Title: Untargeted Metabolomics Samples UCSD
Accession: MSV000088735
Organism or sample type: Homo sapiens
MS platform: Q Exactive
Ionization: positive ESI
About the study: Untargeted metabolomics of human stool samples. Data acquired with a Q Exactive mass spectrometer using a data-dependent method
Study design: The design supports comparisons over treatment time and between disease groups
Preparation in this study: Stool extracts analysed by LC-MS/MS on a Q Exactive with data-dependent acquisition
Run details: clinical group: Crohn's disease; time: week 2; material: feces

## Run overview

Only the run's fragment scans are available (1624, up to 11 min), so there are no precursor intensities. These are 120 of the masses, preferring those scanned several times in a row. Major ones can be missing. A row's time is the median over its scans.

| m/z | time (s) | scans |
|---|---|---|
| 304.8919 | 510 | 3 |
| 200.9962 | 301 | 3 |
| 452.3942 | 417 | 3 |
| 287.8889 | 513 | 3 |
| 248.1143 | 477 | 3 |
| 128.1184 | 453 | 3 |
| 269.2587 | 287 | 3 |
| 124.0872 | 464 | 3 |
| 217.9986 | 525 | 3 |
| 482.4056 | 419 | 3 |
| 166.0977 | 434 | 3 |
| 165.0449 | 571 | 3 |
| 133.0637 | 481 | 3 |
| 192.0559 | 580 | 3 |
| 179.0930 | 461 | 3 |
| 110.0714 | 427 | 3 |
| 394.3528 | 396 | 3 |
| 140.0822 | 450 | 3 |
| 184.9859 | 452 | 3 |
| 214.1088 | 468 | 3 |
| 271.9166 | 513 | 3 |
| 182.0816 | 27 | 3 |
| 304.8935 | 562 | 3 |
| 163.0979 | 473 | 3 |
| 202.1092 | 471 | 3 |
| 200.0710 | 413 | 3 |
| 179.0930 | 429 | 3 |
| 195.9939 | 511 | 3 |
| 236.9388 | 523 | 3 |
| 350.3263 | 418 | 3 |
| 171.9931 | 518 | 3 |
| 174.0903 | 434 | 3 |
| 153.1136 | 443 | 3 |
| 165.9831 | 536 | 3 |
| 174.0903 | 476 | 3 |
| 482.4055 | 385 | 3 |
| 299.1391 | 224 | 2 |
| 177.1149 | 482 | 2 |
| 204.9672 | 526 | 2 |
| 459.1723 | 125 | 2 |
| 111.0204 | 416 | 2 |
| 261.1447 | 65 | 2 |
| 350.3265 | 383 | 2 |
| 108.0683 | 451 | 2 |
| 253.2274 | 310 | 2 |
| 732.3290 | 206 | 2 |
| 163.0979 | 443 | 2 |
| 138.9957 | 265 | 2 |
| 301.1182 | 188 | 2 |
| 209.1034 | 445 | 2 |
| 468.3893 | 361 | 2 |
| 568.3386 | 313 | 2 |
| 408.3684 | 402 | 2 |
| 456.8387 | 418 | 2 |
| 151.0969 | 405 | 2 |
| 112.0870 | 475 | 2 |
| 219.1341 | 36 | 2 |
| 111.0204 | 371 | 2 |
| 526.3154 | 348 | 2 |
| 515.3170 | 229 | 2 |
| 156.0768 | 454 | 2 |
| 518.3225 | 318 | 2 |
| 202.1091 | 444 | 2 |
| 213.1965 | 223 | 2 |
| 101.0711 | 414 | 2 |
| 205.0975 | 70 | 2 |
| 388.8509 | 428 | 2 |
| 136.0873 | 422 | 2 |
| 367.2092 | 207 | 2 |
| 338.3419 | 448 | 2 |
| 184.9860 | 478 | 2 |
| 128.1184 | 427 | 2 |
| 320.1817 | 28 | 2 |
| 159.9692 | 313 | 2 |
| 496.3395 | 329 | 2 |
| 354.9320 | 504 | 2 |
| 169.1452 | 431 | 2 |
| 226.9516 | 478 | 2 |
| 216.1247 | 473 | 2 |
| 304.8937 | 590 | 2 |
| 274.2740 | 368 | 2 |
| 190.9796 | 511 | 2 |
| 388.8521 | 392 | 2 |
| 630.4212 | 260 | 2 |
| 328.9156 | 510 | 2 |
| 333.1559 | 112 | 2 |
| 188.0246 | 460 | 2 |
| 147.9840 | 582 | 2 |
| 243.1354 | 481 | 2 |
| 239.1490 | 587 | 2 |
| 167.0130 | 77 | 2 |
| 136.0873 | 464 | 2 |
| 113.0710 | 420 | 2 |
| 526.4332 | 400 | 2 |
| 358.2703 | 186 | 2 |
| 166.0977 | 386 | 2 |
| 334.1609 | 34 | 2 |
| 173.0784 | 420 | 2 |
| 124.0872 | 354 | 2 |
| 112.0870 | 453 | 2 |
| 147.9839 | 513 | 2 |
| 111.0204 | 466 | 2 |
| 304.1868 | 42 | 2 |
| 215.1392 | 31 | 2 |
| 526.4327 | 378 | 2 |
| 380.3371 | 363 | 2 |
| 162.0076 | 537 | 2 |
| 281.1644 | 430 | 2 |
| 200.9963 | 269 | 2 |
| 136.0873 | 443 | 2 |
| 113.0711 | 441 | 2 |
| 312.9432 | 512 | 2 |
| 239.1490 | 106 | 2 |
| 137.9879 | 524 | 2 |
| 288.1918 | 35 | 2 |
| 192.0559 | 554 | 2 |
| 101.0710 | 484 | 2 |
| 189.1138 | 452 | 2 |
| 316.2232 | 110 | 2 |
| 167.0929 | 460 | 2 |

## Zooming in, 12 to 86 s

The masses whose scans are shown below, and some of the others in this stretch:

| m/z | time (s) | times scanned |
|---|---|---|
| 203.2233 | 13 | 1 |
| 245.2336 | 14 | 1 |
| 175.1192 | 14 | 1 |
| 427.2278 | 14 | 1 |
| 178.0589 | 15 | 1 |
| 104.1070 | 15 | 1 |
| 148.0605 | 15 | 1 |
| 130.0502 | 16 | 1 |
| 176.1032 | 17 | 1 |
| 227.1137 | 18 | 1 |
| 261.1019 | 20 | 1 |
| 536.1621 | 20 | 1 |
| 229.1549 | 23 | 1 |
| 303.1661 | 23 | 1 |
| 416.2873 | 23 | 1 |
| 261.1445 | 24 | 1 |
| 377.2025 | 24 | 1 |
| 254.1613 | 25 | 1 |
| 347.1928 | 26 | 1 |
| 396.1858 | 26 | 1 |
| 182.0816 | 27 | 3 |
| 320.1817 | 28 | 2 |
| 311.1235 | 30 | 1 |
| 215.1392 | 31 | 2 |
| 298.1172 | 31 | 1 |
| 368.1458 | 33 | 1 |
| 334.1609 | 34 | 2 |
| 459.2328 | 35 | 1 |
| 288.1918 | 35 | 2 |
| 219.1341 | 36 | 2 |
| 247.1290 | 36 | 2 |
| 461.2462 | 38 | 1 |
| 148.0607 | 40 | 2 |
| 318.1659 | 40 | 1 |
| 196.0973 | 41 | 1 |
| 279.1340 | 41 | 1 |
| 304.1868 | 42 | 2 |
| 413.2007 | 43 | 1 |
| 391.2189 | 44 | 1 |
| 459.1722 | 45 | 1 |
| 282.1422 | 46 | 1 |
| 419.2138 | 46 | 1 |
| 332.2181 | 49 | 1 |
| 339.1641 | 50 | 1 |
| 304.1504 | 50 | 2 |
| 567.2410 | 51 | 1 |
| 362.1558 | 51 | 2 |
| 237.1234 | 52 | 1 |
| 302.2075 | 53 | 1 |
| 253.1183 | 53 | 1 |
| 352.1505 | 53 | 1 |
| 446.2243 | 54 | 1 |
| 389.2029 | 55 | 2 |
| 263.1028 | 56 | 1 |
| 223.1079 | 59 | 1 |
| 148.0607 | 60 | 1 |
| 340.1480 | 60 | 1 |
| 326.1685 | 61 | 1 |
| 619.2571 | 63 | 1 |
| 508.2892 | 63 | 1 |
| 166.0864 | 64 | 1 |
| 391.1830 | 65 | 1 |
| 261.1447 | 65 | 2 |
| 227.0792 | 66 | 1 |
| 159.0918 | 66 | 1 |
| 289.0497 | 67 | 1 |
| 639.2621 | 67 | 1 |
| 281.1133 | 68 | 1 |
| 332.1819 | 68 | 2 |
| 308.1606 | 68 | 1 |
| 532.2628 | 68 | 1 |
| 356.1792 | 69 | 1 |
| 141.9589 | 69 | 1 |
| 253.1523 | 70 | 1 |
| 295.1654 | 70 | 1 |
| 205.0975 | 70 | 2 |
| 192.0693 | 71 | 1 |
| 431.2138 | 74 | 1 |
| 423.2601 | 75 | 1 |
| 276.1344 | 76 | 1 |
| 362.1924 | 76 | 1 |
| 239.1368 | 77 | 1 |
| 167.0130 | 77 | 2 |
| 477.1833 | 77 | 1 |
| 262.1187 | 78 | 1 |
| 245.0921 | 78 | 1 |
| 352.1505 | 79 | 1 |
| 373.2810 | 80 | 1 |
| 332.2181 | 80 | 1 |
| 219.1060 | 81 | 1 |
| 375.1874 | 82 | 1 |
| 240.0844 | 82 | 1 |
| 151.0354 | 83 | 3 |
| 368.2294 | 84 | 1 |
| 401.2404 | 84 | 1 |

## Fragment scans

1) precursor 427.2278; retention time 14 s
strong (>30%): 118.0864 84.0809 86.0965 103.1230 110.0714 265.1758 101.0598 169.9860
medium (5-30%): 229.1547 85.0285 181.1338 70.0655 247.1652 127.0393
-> Losses from the precursor: C6H10O5 to 265.1758, C6H12O6 to 247.1652, C12H20O10 to 103.1230. Fragments with one fitting formula: 127.0393 C6H7O3+, 118.0864 C5H12NO2+, 110.0714 C5H8N3+, 103.1230 C5H15N2+, 101.0598 C5H9O2+, 86.0965 C5H12N+, 85.0285 C4H5O2+, 84.0809 C5H10N+, 70.0655 C4H8N+. Commonly read as 110.0714 (histidine immonium), 86.0965 (leucine or isoleucine immonium), 84.0809 (lysine or pipecolate immonium), though other structures fit. No formula scored well. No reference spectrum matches.

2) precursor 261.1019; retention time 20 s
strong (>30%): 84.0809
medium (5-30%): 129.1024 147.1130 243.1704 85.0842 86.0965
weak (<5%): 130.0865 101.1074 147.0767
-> Ranked ion formulas (unconfirmed): C9H17N4O3S+ 0.73. The first would be C9H16N4O3S as [M+H]+. Assuming C9H17N4O3S+: fragments: 147.1130 C6H15N2O2+, 147.0767 C5H11N2O3+, 130.0865 C6H12NO2+, 129.1024 C6H13N2O+, 101.1074 C5H13N2+, 86.0965 C5H12N+, 84.0809 C5H10N+. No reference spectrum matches.

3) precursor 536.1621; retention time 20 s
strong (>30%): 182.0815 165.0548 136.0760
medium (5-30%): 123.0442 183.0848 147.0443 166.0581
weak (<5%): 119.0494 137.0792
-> Fragments with one fitting formula: 136.0760 C8H10NO+, 123.0442 C7H7O2+. Commonly read as 136.0760 (tyrosine immonium), though other structures fit. No formula scored well. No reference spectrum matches.

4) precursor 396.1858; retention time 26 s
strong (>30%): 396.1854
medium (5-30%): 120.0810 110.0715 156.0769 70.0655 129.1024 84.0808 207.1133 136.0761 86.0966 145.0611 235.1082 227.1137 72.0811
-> Tentative composition C15H27N5NaO6+.
Peak assignments: 70.0655: C4H8N+; 72.0811: C4H10N+; 84.0808: C5H10N+; 86.0966: C5H12N+; 110.0715: C5H8N3+; 120.0810: C8H10N+; 129.1024: C6H13N2O+; 136.0761: C8H10NO+; 145.0611: C5H9N2O3+; 156.0769: C6H10N3O2+; 207.1133: C11H15N2O2+ (loss of C4H12N3NaO4); 227.1137: C9H15N4O3+ (loss of C6H12NNaO3); 235.1082: C12H15N2O3+; 396.1854: C15H27N5NaO6+ (precursor)

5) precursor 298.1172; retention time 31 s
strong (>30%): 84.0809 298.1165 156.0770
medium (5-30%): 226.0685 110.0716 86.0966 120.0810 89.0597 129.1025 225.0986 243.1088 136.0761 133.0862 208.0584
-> Fragments with one fitting formula: 156.0770 C6H10N3O2+, 136.0761 C8H10NO+, 133.0862 C6H13O3+, 129.1025 C6H13N2O+, 120.0810 C8H10N+, 110.0716 C5H8N3+, 89.0597 C4H9O2+, 86.0966 C5H12N+, 84.0809 C5H10N+. Commonly read as 120.0810 (phenylalanine immonium), 110.0716 (histidine immonium), 86.0966 (leucine or isoleucine immonium), though other structures fit. No formula scored well. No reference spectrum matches.

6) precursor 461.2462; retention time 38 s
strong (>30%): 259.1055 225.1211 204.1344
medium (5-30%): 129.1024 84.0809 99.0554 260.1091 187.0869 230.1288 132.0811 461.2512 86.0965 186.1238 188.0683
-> Fragments with one fitting formula: 132.0811 C9H10N+, 129.1024 C6H13N2O+, 99.0554 C4H7N2O+, 86.0965 C5H12N+, 84.0809 C5H10N+. Commonly read as 84.0809 (lysine or pipecolate immonium), though other structures fit. No formula scored well. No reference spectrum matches.

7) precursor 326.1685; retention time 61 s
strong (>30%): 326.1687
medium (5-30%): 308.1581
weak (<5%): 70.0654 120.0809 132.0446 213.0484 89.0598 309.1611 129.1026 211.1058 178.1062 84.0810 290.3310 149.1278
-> Tentative composition C13H25N3NaO5+.
Peak assignments: 70.0654: C4H8N+; 84.0810: C5H10N+; 89.0598: C4H9O2+; 120.0809: C8H10N+; 129.1026: C6H13N2O+ (loss of C7H12NNaO4); 132.0446: C8H6NO+; 149.1278: C6H17N2O2+ (loss of C7H8NNaO3); 211.1058: C8H16N2NaO3+ (loss of C5H9NO2); 213.0484: C6H10N2NaO5+ (loss of C7H15N); 308.1581: C13H23N3NaO4+ (loss of H2O); 326.1687: C13H25N3NaO5+ (precursor)

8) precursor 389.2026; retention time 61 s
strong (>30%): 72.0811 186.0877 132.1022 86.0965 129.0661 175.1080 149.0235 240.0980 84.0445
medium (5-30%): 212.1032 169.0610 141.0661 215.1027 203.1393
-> C16H29N4O7+; most likely C16H28N4O7 as [M+H]+. No structure assigned. This scan alone may not settle the call.
Peak assignments: 72.0811: C4H10N+; 84.0445: C4H6NO+; 86.0965: C5H12N+; 129.0661: C5H9N2O2+; 132.1022: C6H14NO2+; 141.0661: C6H9N2O2+; 149.0235: C8H5O3+; 169.0610: C7H9N2O3+; 175.1080: C7H15N2O3+; 186.0877: C7H12N3O3+; 203.1393: C9H19N2O3+ (loss of C7H10N2O4); 212.1032: C9H14N3O3+ (loss of C7H15NO4); 215.1027: C9H15N2O4+ (loss of C7H14N2O3); 240.0980: C10H14N3O4+ (loss of C6H15NO3)

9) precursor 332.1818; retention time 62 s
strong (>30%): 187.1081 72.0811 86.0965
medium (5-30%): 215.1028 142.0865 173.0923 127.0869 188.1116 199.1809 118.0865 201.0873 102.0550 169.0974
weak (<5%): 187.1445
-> [M+H]+ of C14H25N3O6; a weak lead is Asp-Val-Val, CC(C)C(NC(=O)C(NC(=O)C(N)CC(=O)O)C(C)C)C(=O)O or something close to it. Class: Polypeptides.
Peak assignments: 72.0811: C4H10N+; 86.0965: C5H12N+; 102.0550: C4H8NO2+; 118.0865: C5H12NO2+; 127.0869: C6H11N2O+; 142.0865: C7H12NO2+ (loss of C7H14N2O4); 169.0974: C8H13N2O2+ (loss of C6H13NO4); 173.0923: C7H13N2O3+ (loss of C7H13NO3); 187.1081: C8H15N2O3+ (loss of C6H11NO3); 187.1445: C9H19N2O2+ (loss of C5H7NO4); 199.1809: C11H23N2O+ (loss of C3H3NO5); 201.0873: C8H13N2O4+ (loss of C6H13NO2); 215.1028: C9H15N2O4+ (loss of C5H11NO2)

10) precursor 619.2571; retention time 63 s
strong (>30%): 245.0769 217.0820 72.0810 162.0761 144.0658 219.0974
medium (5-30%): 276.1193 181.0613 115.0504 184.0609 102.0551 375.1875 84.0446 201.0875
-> Fragments with one fitting formula: 162.0761 C6H12NO4+, 144.0658 C6H10NO3+, 115.0504 C4H7N2O2+, 102.0551 C4H8NO2+, 84.0446 C4H6NO+, 72.0810 C4H10N+. Ranked ion formulas (unconfirmed): C24H39N6O13+ 0.09. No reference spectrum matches.

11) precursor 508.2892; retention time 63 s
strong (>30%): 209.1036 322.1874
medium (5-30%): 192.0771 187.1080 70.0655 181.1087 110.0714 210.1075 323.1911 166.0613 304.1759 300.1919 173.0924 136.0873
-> C23H38N7O6+; most likely C23H37N7O6 as [M+H]+. No structure assigned. Class: Polypeptides.
Peak assignments: 70.0655: C4H8N+; 110.0714: C5H8N3+; 136.0873: C7H10N3+; 166.0613: C7H8N3O2+; 173.0924: C7H13N2O3+; 181.1087: C8H13N4O+; 187.1080: C8H15N2O3+; 192.0771: C9H10N3O2+; 209.1036: C9H13N4O2+; 300.1919: C14H26N3O4+; 304.1759: C14H26NO6+; 322.1874: C15H24N5O3+ (loss of C8H14N2O3)

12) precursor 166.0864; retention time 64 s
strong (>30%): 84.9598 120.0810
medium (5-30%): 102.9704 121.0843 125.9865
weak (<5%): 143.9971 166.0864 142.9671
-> Ion formula C9H12NO2+; adduct and structure open. May be an in-source fragment. Much of the strong signal is not assigned to this ion.

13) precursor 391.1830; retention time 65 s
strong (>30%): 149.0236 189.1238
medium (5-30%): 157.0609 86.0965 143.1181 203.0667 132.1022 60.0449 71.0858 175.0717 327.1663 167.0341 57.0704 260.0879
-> C15H27N4O8+; most likely C15H26N4O8 as [M+H]+. No structure assigned.
Peak assignments: 57.0704: C4H9+; 60.0449: C2H6NO+; 71.0858: C5H11+; 86.0965: C5H12N+; 132.1022: C6H14NO2+; 143.1181: C7H15N2O+; 149.0236: C8H5O3+; 157.0609: C6H9N2O3+; 167.0341: C8H7O4+; 175.0717: C6H11N2O4+; 189.1238: C8H17N2O3+; 203.0667: C7H11N2O5+ (loss of C8H16N2O3); 260.0879: C9H14N3O6+ (loss of C6H13NO2); 327.1663: C14H23N4O5+ (loss of CH2O2 + H2O)
Candidates for C15H26N4O8 [M+H]+, with the chance of each: 0.07 CCC(C)C(NC(=O)CNC(=O)C(CC(=O)O)NC(=O)C(N)CO)C(=O)O (in silico); 0.03 CC(C)CC(NC(=O)CNC(=O)C(CC(=O)O)NC(=O)C(N)CO)C(=O)O (in silico); 0.90 not listed

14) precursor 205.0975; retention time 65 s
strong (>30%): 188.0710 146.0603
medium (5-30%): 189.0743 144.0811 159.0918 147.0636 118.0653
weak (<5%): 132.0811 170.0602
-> [M+H]+, C11H12N2O2, C(=O)(O)C(N)Cc1c[nH]c2ccccc12, Tryptophan [level 2] The spectrum does not separate it from O=C(O)CNCc1c[nH]c2ccccc12. Belongs to Organoheterocyclic compounds / Indoles and derivatives.
Peak assignments: 118.0653: C8H8N+ (loss of C3H5NO2); 132.0811: C9H10N+ (loss of C2H3NO2); 144.0811: C10H10N+ (loss of CH3NO2); 146.0603: C9H8NO+ (loss of C2H5NO); 159.0918: C10H11N2+ (loss of CH2O2); 170.0602: C11H8NO+ (loss of H2O + NH3); 188.0710: C11H10NO2+ (loss of NH3)

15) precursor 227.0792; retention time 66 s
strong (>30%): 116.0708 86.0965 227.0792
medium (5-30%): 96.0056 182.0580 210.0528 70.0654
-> Comes out with scan 14, and together they fit one molecule, C11H12N2O2, as [M+H]+ there and [M+Na]+ here. Tentatively Tryptophan, NC(Cc1c[nH]c2ccccc12)C(=O)O (C11H12N2O2, [M+Na]+).
Peak assignments: 70.0654: C4H8N+ (loss of C7H4NNaO2); 96.0056: C2H3NNaO2+ (loss of C9H9N); 116.0708: C5H10NO2+ (loss of C6H2NNa); 182.0580: C10H9NNaO+ (loss of CH3NO); 210.0528: C11H9NNaO2+ (loss of NH3); 227.0792: C11H12N2NaO2+ (precursor)
Candidates for C11H12N2O2 [M+Na]+, with the chance of each: 0.58 Tryptophan, NC(Cc1c[nH]c2ccccc12)C(=O)O; 0.42 not listed

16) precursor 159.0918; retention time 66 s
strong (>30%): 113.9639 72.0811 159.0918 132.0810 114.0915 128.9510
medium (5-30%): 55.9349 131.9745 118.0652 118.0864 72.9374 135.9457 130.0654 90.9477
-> Tentative composition C10H11N2+. Much of the strong signal is not assigned to this ion.

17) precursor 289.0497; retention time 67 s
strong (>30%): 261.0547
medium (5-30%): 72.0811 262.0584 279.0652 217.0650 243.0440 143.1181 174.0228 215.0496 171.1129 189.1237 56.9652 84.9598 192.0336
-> Tentative composition C18H9O4+.
Peak assignments: 217.0650: C16H9O+ (loss of C2O3); 261.0547: C17H9O3+ (loss of CO)

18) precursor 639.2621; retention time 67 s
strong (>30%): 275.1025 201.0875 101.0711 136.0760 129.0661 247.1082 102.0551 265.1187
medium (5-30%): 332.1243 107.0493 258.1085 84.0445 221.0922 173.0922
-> Tentative composition C25H40N6NaO12+. Another ion of the same compound would help confirm this.
Peak assignments: 84.0445: C4H6NO+; 101.0711: C4H9N2O+; 102.0551: C4H8NO2+; 107.0493: C7H7O+; 129.0661: C5H9N2O2+; 136.0760: C8H10NO+; 173.0922: C7H13N2O3+; 201.0875: C8H13N2O4+; 221.0922: C11H13N2O3+; 247.1082: C13H15N2O3+; 258.1085: C10H16N3O5+; 265.1187: C13H17N2O4+; 332.1243: C16H18N3O5+

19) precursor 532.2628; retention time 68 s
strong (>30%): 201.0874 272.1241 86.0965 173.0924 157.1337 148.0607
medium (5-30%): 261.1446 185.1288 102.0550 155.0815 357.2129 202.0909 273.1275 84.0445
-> C22H38N5O10+; most likely C22H37N5O10 as [M+H]+. No structure assigned.
Peak assignments: 84.0445: C4H6NO+; 86.0965: C5H12N+; 102.0550: C4H8NO2+; 148.0607: C5H10NO4+; 155.0815: C7H11N2O2+; 157.1337: C8H17N2O+; 173.0924: C7H13N2O3+; 185.1288: C9H17N2O2+; 201.0874: C8H13N2O4+; 261.1446: C11H21N2O5+; 272.1241: C11H18N3O5+

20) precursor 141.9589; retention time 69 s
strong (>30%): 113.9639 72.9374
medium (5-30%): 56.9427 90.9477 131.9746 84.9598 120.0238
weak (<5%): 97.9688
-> Reads as inorganic or metal-containing ion.

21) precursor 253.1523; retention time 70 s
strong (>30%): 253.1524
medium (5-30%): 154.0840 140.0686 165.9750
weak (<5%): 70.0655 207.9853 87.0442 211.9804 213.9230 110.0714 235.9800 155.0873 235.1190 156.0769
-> C11H22N2NaO3+; most likely C11H22N2O3 as [M+Na]+. No structure assigned. Class: Carboxylic acids and derivatives.
Peak assignments: 70.0655: C4H8N+ (loss of C7H14NNaO3); 87.0442: C4H7O2+ (loss of C7H15N2NaO); 140.0686: C5H11NNaO2+ (loss of C6H11NO); 154.0840: C6H13NNaO2+ (loss of C5H9NO); 253.1524: C11H22N2NaO3+ (precursor)
Candidates for C11H22N2O3 [M+Na]+, with the chance of each: 0.06 Leucylvaline, CC(C)CC(N)C(=O)NC(C(=O)O)C(C)C; 0.06 Valylleucine, CC(C)CC(NC(=O)C(N)C(C)C)C(=O)O; 0.05 ValylIsoleucine, CCC(C)C(NC(=O)C(N)C(C)C)C(=O)O; 0.83 not listed

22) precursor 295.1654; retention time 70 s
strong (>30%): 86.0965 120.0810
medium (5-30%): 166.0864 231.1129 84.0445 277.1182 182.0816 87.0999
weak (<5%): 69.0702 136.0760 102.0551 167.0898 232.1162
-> [M+H]+ of C15H22N2O4; a weak lead is H-Leu-Tyr-OH, CC(C)CC(N)C(=O)NC(Cc1ccc(O)cc1)C(=O)O or something close to it. Class: Carboxylic acids and derivatives.
Peak assignments: 69.0702: C5H9+; 84.0445: C4H6NO+; 86.0965: C5H12N+; 120.0810: C8H10N+ (loss of C7H13NO4); 166.0864: C9H12NO2+ (loss of C6H11NO2); 182.0816: C9H12NO3+ (loss of C6H11NO); 231.1129: C13H15N2O2+

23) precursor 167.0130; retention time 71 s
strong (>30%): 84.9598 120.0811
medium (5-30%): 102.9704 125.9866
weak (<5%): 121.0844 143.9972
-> Likely calcium adduct ion: CaC5H7N2O2+.

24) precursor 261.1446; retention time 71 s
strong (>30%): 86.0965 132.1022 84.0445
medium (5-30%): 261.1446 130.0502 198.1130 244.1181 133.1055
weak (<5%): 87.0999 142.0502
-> Putatively gamma-Glutamylleucine (C11H20N2O5, [M+H]+): N(=C(O)CCC(N)C(=O)O)C(CC(C)C)C(=O)O A positional isomer or stereoisomer could give the same spectrum. (Organic acids and derivatives / Carboxylic acids and derivatives).
Peak assignments: 84.0445: C4H6NO+ (loss of C7H15NO4); 86.0965: C5H12N+ (loss of C6H9NO5); 130.0502: C5H8NO3+ (loss of C6H13NO2); 132.1022: C6H14NO2+ (loss of C5H7NO3); 142.0502: C6H8NO3+ (loss of C5H13NO2); 198.1130: C10H16NO3+ (loss of CH5NO2); 244.1181: C11H18NO5+ (loss of NH3); 261.1446: C11H21N2O5+ (precursor)

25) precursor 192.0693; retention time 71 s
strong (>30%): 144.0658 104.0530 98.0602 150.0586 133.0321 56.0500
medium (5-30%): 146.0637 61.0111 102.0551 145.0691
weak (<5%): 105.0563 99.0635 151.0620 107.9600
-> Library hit: N-acetyl-dl-methionine; C7H13NO3S; [M+H]+; C(CCSC)(N=C(C)O)C(=O)O. The spectrum does not separate it from CCCC(=O)NC(CS)C(=O)O. Compound class: Carboxylic acids and derivatives.
Peak assignments: 56.0500: C3H6N+ (loss of C4H8O3S); 61.0111: C2H5S+ (loss of C5H9NO3); 98.0602: C5H8NO+ (loss of C2H6O2S); 102.0551: C4H8NO2+ (loss of C3H6OS); 104.0530: C4H10NS+ (loss of C3H4O3); 133.0321: C5H9O2S+ (loss of C2H5NO); 144.0658: C6H10NO3+ (loss of CH4S); 146.0637: C6H12NOS+ (loss of CH2O2); 150.0586: C5H12NO2S+ (loss of C2H2O)

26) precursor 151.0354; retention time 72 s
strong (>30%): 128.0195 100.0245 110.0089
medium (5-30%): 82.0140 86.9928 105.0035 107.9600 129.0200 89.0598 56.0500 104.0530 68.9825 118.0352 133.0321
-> Likely magnesium adduct ion: MgC5H7N2O2+.

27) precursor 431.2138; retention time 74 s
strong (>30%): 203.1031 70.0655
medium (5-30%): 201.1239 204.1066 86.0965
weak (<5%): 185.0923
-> C18H31N4O8+; most likely C18H30N4O8 as [M+H]+. No structure assigned. Class: Polypeptides.
Peak assignments: 70.0655: C4H8N+; 86.0965: C5H12N+; 201.1239: C9H17N2O3+; 203.1031: C8H15N2O4+
Candidates for C18H30N4O8 [M+H]+, with the chance of each: 0.11 CCC(C)C(NC(=O)C(N)CC(=O)O)C(=O)N1CCCC1C(=O)NC(CO)C(=O)O (in silico); 0.06 CC(C)CC(NC(=O)C(N)CC(=O)O)C(=O)N1CCCC1C(=O)NC(CO)C(=O)O (in silico); 0.83 not listed

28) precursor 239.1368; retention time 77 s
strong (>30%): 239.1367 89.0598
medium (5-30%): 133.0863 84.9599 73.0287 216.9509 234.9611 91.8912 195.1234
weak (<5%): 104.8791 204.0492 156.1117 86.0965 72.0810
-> C10H20N2NaO3+; most likely C10H20N2O3 as [M+Na]+. No structure assigned. Class: Carboxylic acids and derivatives. Another ion of the same compound would help confirm this.
Peak assignments: 72.0810: C4H10N+ (loss of C6H10NNaO3); 73.0287: C3H5O2+ (loss of C7H15N2NaO); 86.0965: C5H12N+ (loss of C5H8NNaO3); 89.0598: C4H9O2+ (loss of C6H11N2NaO); 133.0863: C6H13O3+ (loss of C4H7N2Na); 239.1367: C10H20N2NaO3+ (precursor)

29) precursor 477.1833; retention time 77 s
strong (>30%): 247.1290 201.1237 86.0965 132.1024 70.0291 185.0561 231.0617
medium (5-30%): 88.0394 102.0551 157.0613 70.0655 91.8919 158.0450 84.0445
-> C18H29N4O11+; most likely C18H28N4O11 as [M+H]+. No structure assigned. Class: Polypeptides.
Peak assignments: 70.0291: C3H4NO+; 70.0655: C4H8N+; 84.0445: C4H6NO+; 86.0965: C5H12N+; 88.0394: C3H6NO2+; 102.0551: C4H8NO2+; 132.1024: C6H14NO2+; 157.0613: C6H9N2O3+; 158.0450: C6H8NO4+; 185.0561: C7H9N2O4+; 201.1237: C9H17N2O3+; 231.0617: C8H11N2O6+; 247.1290: C10H19N2O5+
Candidates for C18H28N4O11 [M+H]+, with the chance of each: 0.05 CC(C)CC(NC(=O)C(CC(=O)O)NC(=O)C(CC(=O)O)NC(=O)C(N)CC(=O)O)C(=O)O (in silico); 0.04 CCC(C)C(NC(=O)C(CC(=O)O)NC(=O)C(CC(=O)O)NC(=O)C(N)CC(=O)O)C(=O)O (in silico); 0.03 CC(C)CC(NC(=O)C(CC(=O)O)NC(=O)C(N)CC(=O)O)C(=O)NC(CC(=O)O)C(=O)O (in silico); 0.88 not listed

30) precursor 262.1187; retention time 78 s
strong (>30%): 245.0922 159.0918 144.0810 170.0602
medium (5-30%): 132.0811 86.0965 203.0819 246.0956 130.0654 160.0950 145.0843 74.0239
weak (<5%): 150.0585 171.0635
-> Level 2: Trp-gly | C13H15N3O3 | [M+H]+ | NC(Cc1c[nH]c2ccccc12)C(=O)NCC(=O)O. Class: Organic acids and derivatives > Carboxylic acids and derivatives.
Peak assignments: 74.0239: C2H4NO2+ (loss of C11H12N2O); 130.0654: C9H8N+ indolylmethyl (quinolinium); 132.0811: C9H10N+ (*Cc1c[nH]c2ccccc12); 144.0810: C10H10N+ (loss of C3H6N2O3); 159.0918: C10H11N2+ tryptophan immonium; 170.0602: C11H8NO+ (loss of C2H8N2O2); 203.0819: C11H11N2O2+ (loss of C2H5NO); 245.0922: C13H13N2O3+ (loss of NH3)

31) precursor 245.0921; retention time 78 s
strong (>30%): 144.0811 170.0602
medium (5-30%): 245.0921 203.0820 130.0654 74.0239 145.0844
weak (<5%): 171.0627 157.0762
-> Comes out with scan 30, and the two masses fit one molecule, C13H15N3O3, as [M+H]+ there and [M+H-NH3]+ here. The ion is then C13H13N2O3+.
Peak assignments: 74.0239: C2H4NO2+ (loss of C11H9NO); 130.0654: C9H8N+ (loss of C4H5NO3); 144.0811: C10H10N+ (loss of C3H3NO3); 170.0602: C11H8NO+ (loss of C2H5NO2); 203.0820: C11H11N2O2+ (loss of C2H2O); 245.0921: C13H13N2O3+ (precursor)

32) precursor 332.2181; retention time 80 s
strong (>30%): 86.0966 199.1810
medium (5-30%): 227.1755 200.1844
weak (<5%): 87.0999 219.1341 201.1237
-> C15H30N3O5+; most likely C15H29N3O5 as [M+H]+. No structure assigned. Class: Polypeptides.
Peak assignments: 86.0966: C5H12N+; 199.1810: C11H23N2O+ (loss of C4H7NO4); 219.1341: C9H19N2O4+ (loss of C6H11NO); 227.1755: C12H23N2O2+ (loss of C3H7NO3)

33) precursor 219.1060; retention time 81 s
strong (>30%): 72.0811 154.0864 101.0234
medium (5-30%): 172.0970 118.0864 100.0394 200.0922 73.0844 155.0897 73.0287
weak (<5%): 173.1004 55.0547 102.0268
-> Tentatively 2-(3-carboxypropanoylamino)-3-methylbutanoic acid, CC(C)C(NC(=O)CCC(=O)O)C(=O)O (C9H15NO5, [M+H]+). Class: Carboxylic acids and derivatives. The selected precursor is its M+1 isotope peak.

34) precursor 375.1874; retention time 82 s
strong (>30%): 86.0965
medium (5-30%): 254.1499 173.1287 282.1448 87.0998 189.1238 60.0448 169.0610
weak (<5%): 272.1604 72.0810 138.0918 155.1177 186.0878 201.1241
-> C15H27N4O7+; most likely C15H26N4O7 as [M+H]+. No structure assigned. Class: Polypeptides.
Peak assignments: 60.0448: C2H6NO+; 86.0965: C5H12N+; 169.0610: C7H9N2O3+; 173.1287: C8H17N2O2+; 189.1238: C8H17N2O3+ (loss of C7H10N2O4); 254.1499: C12H20N3O3+ (loss of C3H7NO4); 272.1604: C12H22N3O4+ (loss of C3H5NO3); 282.1448: C13H20N3O4+ (loss of C2H7NO3)

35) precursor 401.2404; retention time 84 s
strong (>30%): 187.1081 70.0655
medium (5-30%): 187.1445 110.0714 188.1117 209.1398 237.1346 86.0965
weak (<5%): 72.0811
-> C18H33N4O6+; most likely C18H32N4O6 as [M+H]+. No structure assigned. Class: Polypeptides.
Peak assignments: 70.0655: C4H8N+; 86.0965: C5H12N+; 110.0714: C5H8N3+; 187.1081: C8H15N2O3+; 187.1445: C9H19N2O2+; 209.1398: C10H17N4O+ (loss of C8H16O5)
Candidates for C18H32N4O6 [M+H]+, with the chance of each: 0.08 CCC(C)C(NC(=O)C(N)C(C)O)C(=O)N1CCCC1C(=O)NC(C)C(=O)O (in silico); 0.06 CC(C)CC(NC(=O)C(N)C(C)O)C(=O)N1CCCC1C(=O)NC(C)C(=O)O (in silico); 0.86 not listed

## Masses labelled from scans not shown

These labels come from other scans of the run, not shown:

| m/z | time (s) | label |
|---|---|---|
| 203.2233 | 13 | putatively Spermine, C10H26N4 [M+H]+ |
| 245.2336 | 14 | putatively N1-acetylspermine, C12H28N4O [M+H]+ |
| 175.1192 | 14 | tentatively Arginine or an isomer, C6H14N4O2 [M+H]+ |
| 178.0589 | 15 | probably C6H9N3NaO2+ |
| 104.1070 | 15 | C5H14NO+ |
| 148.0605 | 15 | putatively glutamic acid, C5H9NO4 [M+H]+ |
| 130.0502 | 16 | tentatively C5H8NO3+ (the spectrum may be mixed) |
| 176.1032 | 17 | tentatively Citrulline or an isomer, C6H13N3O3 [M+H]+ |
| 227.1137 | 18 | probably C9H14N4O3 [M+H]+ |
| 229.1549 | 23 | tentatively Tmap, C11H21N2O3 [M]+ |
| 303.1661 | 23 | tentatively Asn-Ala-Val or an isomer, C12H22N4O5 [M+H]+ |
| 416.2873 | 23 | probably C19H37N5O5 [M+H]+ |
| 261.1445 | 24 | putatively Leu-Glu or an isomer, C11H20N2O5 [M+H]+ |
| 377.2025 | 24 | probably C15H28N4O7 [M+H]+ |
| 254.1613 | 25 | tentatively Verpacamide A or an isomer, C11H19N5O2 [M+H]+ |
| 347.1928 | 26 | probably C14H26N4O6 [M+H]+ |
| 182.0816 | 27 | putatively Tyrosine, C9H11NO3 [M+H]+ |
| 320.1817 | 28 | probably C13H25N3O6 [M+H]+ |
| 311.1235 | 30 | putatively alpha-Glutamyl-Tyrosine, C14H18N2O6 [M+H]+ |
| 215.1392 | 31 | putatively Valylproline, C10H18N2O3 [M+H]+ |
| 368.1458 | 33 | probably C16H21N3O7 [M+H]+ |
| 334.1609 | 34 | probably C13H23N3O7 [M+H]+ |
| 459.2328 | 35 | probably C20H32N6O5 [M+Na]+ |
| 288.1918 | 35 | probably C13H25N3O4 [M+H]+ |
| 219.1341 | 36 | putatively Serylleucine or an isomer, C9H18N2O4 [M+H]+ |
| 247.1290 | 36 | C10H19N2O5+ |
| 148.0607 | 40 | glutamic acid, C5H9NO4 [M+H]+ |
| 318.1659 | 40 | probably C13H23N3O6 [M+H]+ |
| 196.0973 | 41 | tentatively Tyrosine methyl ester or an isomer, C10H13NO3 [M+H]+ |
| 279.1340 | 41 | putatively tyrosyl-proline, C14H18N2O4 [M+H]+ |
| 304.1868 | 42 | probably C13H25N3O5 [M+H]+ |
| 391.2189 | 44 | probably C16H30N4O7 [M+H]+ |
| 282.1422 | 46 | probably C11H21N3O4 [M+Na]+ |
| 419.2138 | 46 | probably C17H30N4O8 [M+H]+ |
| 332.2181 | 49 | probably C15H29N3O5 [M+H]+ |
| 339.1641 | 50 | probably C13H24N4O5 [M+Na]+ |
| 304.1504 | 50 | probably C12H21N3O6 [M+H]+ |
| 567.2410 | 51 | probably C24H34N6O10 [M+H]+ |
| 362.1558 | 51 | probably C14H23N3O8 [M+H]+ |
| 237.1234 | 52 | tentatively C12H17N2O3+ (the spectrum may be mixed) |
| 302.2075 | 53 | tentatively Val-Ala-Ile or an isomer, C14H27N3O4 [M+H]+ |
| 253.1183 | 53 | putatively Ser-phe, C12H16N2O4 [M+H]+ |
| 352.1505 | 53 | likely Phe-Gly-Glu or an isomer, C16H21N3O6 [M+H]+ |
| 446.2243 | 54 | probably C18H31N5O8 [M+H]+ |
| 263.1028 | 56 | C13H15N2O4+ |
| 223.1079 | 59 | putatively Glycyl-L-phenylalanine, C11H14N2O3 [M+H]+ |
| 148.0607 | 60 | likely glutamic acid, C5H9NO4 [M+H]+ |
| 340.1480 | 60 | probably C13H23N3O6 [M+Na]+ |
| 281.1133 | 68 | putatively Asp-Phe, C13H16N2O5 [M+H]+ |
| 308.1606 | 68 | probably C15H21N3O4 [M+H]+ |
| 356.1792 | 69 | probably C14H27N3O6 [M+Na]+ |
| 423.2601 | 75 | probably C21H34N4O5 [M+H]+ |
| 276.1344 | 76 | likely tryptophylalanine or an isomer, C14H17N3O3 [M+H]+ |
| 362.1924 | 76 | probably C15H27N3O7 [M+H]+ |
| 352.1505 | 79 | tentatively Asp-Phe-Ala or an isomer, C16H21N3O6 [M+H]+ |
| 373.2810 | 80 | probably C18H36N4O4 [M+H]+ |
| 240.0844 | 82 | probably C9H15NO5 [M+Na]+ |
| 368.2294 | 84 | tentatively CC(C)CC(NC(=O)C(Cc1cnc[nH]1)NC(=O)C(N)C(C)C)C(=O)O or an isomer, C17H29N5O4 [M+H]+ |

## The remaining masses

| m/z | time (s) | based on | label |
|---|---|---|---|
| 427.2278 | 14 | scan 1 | unassigned |
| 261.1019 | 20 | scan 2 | unassigned |
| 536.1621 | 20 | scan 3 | unassigned |
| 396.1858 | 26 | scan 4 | tentatively C15H27N5NaO6+ |
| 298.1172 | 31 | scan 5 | unassigned |
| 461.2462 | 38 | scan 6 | unassigned |
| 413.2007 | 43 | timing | probably [M+Na]+ of the molecule that gives 391.2189 (C16H30N4O7) |
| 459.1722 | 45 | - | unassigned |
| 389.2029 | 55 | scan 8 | probably C16H28N4O7 [M+H]+ |
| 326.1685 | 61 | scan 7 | tentatively C13H25N3NaO5+ |
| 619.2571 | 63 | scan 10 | unassigned |
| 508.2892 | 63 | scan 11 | probably C23H37N7O6 [M+H]+ |
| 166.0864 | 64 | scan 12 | probably C9H12NO2+ (the spectrum may be mixed) |
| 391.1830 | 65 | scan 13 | probably C15H26N4O8 [M+H]+ |
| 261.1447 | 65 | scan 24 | putatively gamma-Glutamylleucine or an isomer, C11H20N2O5 [M+H]+ |
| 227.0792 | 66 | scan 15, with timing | probably [M+Na]+ of the molecule that gives 205.0975 (putatively Tryptophan or an isomer) |
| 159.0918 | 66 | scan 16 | tentatively C10H11N2+ (the spectrum may be mixed) |
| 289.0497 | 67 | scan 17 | tentatively C18H9O4+ |
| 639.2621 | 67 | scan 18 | tentatively C25H40N6NaO12+ |
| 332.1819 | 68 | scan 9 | tentatively Asp-Val-Val or an isomer, C14H25N3O6 [M+H]+ |
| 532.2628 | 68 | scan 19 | probably C22H37N5O10 [M+H]+ |
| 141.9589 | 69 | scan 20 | probably an inorganic or metal-containing ion |
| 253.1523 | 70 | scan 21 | probably C11H22N2O3 [M+Na]+ |
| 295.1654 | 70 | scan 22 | tentatively H-Leu-Tyr-OH or an isomer, C15H22N2O4 [M+H]+ |
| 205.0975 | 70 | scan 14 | putatively Tryptophan or an isomer, C11H12N2O2 [M+H]+ |
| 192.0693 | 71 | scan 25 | putatively N-acetyl-dl-methionine or an isomer, C7H13NO3S [M+H]+ |
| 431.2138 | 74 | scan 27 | probably C18H30N4O8 [M+H]+ |
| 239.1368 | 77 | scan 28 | probably C10H20N2O3 [M+Na]+ |
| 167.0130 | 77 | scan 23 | probably a calcium adduct ion |
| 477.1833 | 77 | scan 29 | probably C18H28N4O11 [M+H]+ |
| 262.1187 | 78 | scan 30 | putatively Trp-gly, C13H15N3O3 [M+H]+ |
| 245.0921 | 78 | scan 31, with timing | probably [M+H-NH3]+ of the molecule that gives 262.1187 (putatively Trp-gly) |
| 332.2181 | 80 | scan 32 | probably C15H29N3O5 [M+H]+ |
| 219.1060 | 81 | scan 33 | perhaps an isotope peak of C9H16NO5+ |
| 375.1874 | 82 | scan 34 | probably C15H26N4O7 [M+H]+ |
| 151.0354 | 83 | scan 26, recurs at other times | probably a magnesium adduct ion (perhaps background, or a peak's tail) |
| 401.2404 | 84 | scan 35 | probably C18H32N4O6 [M+H]+ |

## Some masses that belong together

- At 44 s, 2 masses probably come from one molecule, C16H30N4O7: 391.2189 [M+H]+ and 413.2007 [M+Na]+.
- At 70 s, 2 masses probably come from one molecule, putatively Tryptophan or an isomer (C11H12N2O2): 205.0975 [M+H]+ and 227.0792 [M+Na]+.
- At 78 s, 2 masses probably come from one molecule, putatively Trp-gly (C13H15N3O3): 262.1187 [M+H]+ and 245.0921 [M+H-NH3]+.